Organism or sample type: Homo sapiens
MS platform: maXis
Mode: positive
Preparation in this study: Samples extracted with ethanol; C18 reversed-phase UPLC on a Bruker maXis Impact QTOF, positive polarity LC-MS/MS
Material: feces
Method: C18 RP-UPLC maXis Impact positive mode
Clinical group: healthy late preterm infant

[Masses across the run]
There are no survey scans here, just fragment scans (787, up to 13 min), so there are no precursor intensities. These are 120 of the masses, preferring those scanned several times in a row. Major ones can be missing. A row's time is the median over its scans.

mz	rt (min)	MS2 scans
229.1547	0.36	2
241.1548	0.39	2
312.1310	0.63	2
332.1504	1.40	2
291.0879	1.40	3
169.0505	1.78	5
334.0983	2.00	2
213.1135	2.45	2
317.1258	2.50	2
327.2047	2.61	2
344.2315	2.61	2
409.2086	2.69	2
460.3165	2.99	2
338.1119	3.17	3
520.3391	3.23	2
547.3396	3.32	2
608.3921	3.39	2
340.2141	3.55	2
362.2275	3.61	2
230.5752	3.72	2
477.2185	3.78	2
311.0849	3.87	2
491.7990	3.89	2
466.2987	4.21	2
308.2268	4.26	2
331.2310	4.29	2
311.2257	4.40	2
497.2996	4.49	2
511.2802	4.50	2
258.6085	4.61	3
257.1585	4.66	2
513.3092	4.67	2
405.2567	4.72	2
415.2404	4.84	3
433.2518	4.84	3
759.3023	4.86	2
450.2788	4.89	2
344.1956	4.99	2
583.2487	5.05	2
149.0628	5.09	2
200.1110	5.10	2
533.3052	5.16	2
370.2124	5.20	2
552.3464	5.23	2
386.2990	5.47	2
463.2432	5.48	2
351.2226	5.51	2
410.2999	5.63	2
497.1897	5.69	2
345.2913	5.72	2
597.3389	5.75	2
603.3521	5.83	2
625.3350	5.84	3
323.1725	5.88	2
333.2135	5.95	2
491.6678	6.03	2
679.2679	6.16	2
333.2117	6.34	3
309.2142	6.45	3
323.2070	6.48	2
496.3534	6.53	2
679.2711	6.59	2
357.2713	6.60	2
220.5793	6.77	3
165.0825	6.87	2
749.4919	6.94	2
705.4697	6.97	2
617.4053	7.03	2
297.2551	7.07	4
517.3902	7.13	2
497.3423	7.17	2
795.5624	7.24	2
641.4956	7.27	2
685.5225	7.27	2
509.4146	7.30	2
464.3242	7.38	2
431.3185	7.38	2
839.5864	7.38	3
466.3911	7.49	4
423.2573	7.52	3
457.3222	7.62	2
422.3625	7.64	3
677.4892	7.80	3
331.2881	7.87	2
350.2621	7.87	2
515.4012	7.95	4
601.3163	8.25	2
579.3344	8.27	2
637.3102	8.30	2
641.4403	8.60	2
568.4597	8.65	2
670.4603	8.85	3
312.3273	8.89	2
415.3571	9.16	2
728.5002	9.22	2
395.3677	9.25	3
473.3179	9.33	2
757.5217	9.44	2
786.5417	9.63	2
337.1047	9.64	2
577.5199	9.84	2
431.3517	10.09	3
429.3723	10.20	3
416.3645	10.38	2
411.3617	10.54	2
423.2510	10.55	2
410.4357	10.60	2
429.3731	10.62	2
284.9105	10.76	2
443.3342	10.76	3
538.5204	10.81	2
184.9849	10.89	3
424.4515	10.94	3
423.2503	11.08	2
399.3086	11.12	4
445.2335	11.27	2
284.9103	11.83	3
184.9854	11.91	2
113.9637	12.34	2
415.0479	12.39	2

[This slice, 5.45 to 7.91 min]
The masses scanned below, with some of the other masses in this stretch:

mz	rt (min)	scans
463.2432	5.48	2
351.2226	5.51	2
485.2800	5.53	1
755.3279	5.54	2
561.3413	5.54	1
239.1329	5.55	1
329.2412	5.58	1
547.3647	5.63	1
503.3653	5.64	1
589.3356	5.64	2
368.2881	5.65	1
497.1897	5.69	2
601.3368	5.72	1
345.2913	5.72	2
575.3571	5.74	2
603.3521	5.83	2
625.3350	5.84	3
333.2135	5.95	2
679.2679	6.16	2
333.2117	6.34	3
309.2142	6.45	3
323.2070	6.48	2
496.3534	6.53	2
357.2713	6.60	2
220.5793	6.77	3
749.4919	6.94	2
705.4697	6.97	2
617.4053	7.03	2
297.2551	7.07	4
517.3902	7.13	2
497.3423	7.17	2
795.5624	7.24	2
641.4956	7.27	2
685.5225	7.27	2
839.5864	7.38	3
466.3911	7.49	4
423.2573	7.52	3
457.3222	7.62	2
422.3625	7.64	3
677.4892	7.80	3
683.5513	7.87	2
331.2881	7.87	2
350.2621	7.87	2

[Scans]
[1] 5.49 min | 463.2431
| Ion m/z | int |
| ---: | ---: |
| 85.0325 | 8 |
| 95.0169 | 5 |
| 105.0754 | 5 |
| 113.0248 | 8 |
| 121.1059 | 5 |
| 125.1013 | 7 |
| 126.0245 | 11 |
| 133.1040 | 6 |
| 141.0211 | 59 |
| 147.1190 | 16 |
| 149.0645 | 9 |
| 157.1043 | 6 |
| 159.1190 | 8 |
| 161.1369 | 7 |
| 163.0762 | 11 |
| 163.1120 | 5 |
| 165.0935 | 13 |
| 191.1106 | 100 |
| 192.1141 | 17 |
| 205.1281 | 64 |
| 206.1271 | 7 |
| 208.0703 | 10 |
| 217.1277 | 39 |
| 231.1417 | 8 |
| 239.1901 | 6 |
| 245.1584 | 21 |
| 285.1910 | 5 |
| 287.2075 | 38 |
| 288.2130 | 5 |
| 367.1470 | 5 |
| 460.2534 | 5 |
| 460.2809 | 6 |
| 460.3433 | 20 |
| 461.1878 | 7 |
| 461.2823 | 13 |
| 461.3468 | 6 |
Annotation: Precursor loses C6H8O6 to 287.2075. Low-mass fragments fit 113.0248 C5H5O3+.

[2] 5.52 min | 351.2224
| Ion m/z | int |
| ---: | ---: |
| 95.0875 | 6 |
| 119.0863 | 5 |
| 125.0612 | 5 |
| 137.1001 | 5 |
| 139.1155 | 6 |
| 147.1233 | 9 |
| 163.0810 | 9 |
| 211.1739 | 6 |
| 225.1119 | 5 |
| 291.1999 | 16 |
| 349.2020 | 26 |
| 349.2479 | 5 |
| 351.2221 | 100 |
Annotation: The ion is C17H32N2NaO4+. Another ion of the same compound would help confirm this.

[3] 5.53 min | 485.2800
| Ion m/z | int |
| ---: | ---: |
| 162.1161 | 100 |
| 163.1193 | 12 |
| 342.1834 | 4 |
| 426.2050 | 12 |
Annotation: Precursor loses C3H9N to 426.2050. Formula candidates: C23H41N4O5S+ 0.12.

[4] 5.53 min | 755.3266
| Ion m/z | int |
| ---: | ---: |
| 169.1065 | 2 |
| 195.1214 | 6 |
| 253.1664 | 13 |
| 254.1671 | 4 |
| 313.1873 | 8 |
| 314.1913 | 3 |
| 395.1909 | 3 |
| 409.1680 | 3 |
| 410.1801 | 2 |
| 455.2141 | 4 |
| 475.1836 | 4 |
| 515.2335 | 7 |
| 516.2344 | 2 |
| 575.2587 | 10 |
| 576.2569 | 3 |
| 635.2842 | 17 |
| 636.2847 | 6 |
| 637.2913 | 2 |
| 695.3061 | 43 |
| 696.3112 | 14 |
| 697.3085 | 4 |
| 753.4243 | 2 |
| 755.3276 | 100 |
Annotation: Precursor loses C2H4O2 to 695.3061, C6H12O6 to 575.2587. Formula candidates: C40H51O14+ 0.16.

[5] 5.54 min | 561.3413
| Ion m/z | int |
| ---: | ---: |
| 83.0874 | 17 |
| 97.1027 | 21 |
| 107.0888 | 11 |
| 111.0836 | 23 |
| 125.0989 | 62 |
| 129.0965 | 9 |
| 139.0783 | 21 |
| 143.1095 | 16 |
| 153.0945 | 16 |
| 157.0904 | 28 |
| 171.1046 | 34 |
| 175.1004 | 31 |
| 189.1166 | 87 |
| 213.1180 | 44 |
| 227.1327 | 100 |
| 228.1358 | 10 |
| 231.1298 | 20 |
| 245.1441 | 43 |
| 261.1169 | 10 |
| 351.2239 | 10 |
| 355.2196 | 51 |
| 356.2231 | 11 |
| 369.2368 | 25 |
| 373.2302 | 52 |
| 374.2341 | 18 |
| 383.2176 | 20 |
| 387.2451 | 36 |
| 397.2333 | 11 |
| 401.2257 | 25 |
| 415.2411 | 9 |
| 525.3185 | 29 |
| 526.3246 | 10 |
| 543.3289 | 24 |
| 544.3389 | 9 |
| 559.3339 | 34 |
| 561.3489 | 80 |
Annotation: Precursor loses H2O to 543.3289, 2 H2O to 525.3185. Low-mass fragments fit 97.1027 C7H13+, 83.0874 C6H11+.

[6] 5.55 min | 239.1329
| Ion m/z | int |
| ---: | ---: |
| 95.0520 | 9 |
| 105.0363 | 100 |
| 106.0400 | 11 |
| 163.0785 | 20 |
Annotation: Formula candidates: C10H23O4S+ 0.15.

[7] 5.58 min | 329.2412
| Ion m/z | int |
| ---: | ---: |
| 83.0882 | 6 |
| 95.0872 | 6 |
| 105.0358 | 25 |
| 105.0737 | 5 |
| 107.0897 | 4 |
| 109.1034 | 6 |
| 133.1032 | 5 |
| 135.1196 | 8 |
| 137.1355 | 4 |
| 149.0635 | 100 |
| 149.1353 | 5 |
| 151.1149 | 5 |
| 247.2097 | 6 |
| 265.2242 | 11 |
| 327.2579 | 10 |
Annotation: Ion formula probably C17H33N2O4+. This scan alone may not settle the call. Some main peaks are unassigned, so the spectrum may be mixed.

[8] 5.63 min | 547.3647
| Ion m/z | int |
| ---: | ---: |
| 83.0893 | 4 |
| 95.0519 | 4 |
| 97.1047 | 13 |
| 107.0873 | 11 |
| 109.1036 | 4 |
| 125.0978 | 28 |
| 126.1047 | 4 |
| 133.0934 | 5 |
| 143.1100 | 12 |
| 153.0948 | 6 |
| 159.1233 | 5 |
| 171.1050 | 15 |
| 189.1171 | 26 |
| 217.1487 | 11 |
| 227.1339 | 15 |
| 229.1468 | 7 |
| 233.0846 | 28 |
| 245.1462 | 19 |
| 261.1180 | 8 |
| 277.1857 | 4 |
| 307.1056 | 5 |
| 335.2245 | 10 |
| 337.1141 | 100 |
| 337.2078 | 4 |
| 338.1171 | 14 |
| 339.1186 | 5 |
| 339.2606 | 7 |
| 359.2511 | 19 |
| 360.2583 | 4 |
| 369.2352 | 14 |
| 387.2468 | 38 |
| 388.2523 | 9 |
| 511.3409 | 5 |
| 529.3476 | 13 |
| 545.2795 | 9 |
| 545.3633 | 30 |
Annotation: Low-mass fragments fit 125.0978 C8H13O+, 107.0873 C8H11+.

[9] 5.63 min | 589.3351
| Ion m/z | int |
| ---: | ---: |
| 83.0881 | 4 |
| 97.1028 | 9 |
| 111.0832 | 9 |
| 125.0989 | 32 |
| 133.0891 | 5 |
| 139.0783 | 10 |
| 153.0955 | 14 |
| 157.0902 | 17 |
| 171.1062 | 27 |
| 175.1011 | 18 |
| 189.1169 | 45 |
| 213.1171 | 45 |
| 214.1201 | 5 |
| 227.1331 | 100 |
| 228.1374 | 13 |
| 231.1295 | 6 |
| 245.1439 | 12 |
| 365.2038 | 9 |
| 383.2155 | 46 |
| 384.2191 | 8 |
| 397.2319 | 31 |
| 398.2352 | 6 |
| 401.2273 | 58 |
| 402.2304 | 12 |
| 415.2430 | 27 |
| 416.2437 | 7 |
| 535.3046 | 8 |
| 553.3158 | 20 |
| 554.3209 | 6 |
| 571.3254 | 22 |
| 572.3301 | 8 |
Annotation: Precursor loses H2O to 571.3254, 2 H2O to 553.3158. Low-mass fragments fit 97.1028 C7H13+.

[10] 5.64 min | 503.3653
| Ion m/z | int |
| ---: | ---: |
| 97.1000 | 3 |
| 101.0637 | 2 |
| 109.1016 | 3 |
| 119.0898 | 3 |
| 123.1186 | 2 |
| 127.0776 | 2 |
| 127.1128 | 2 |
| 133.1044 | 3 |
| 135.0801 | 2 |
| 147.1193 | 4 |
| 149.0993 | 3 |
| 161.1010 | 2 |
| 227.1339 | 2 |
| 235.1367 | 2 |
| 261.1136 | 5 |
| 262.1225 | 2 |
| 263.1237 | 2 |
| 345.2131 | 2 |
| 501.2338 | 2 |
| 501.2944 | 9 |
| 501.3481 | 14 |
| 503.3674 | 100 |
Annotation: Low-mass fragments fit 123.1186 C9H15+, 97.1000 C7H13+.

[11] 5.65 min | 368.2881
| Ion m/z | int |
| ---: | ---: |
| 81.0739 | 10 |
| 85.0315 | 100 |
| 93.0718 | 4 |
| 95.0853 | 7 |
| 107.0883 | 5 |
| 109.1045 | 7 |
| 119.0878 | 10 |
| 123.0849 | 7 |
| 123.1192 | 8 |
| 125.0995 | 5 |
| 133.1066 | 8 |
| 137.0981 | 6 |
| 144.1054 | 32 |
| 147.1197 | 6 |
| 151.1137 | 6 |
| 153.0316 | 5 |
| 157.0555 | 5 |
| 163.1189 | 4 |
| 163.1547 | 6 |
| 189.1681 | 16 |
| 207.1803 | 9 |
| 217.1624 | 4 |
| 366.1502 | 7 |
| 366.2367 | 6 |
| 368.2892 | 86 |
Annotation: Low-mass fragments fit 163.1547 C6H19N4O+, 151.1137 C10H15O+, 137.0981 C9H13O+.

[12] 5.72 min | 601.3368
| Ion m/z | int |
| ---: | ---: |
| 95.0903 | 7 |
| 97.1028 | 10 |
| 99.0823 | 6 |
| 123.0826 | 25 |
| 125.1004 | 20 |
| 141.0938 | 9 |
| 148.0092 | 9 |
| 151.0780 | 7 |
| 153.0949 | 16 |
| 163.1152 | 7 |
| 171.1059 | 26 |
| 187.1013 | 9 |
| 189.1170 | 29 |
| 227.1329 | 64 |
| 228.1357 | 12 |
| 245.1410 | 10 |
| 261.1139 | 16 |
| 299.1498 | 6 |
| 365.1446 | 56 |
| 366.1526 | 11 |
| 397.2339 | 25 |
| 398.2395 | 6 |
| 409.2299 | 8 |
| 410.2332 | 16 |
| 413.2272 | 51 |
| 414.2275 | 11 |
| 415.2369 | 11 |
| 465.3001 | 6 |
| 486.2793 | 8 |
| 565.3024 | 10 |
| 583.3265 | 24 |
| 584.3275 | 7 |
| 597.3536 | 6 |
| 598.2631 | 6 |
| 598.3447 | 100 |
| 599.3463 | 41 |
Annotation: Precursor loses H2O to 583.3265. Low-mass fragments fit 99.0823 C6H11O+, 97.1028 C7H13+.

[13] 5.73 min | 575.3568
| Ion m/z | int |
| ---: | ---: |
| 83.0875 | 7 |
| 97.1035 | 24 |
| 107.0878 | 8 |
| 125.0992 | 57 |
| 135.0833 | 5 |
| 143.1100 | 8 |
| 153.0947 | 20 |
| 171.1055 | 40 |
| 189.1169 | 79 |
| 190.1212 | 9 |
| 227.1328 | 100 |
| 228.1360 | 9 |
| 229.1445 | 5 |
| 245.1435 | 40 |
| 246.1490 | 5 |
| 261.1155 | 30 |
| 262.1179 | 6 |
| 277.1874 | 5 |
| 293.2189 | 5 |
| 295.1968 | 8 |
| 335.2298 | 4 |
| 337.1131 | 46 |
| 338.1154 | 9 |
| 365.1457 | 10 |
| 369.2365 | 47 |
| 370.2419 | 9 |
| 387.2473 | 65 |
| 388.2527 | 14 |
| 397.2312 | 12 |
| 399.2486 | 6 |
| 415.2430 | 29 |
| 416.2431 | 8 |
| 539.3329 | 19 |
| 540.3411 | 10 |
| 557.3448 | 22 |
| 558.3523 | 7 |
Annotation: Precursor loses H2O to 557.3448, 2 H2O to 539.3329. Low-mass fragments fit 83.0875 C6H11+. Formula candidates: C28H51N2O10+ 0.14.

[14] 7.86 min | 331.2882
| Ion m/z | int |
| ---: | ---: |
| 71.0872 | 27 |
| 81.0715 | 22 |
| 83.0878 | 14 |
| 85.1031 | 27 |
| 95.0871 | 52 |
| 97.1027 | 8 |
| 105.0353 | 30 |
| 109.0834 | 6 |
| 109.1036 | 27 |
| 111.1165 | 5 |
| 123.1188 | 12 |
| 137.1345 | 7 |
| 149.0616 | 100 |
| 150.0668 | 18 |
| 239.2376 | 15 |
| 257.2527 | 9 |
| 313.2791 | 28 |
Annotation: Ion formula probably C19H39O4+. This scan alone may not settle the call.

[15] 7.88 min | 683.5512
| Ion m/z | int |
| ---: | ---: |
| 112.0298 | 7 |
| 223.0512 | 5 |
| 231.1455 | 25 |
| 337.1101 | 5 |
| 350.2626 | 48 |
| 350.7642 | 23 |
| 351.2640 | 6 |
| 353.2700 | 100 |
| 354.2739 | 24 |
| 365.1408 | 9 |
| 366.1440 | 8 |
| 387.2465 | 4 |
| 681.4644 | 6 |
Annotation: Ion formula probably C38H76NaO8+. This scan alone may not settle the call.

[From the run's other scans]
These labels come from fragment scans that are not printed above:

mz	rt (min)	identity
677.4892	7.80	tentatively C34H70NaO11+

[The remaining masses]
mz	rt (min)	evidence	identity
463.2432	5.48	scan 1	no label
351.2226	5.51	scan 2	probably C17H32N2NaO4+
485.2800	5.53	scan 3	no label
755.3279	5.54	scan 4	no label
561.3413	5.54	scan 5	no label
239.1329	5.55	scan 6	no label
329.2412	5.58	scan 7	tentatively C17H33N2O4+ (the spectrum may be mixed)
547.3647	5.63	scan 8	no label
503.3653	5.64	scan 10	no label
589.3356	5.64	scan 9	no label
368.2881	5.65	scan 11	no label
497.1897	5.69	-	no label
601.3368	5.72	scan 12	no label
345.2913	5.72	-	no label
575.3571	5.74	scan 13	no label
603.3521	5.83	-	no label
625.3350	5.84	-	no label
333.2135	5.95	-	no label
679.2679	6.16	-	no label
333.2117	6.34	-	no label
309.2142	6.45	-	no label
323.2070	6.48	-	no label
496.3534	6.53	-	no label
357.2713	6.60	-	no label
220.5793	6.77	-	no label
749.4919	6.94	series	probably a PEG-type polymer or detergent, one of a series 44.026 Da apart in neutral mass
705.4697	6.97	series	probably a PEG-type polymer or detergent, one of a series 44.026 Da apart in neutral mass
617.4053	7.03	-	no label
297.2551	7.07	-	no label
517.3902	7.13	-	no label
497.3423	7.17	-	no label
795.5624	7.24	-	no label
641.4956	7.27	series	probably a PEG-type polymer or detergent, one of a series 44.026 Da apart in neutral mass
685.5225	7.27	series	probably a PEG-type polymer or detergent, one of a series 44.026 Da apart in neutral mass
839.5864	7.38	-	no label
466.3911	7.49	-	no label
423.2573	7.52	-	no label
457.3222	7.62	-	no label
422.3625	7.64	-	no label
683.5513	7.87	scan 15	tentatively C38H76NaO8+
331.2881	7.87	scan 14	tentatively C19H39O4+
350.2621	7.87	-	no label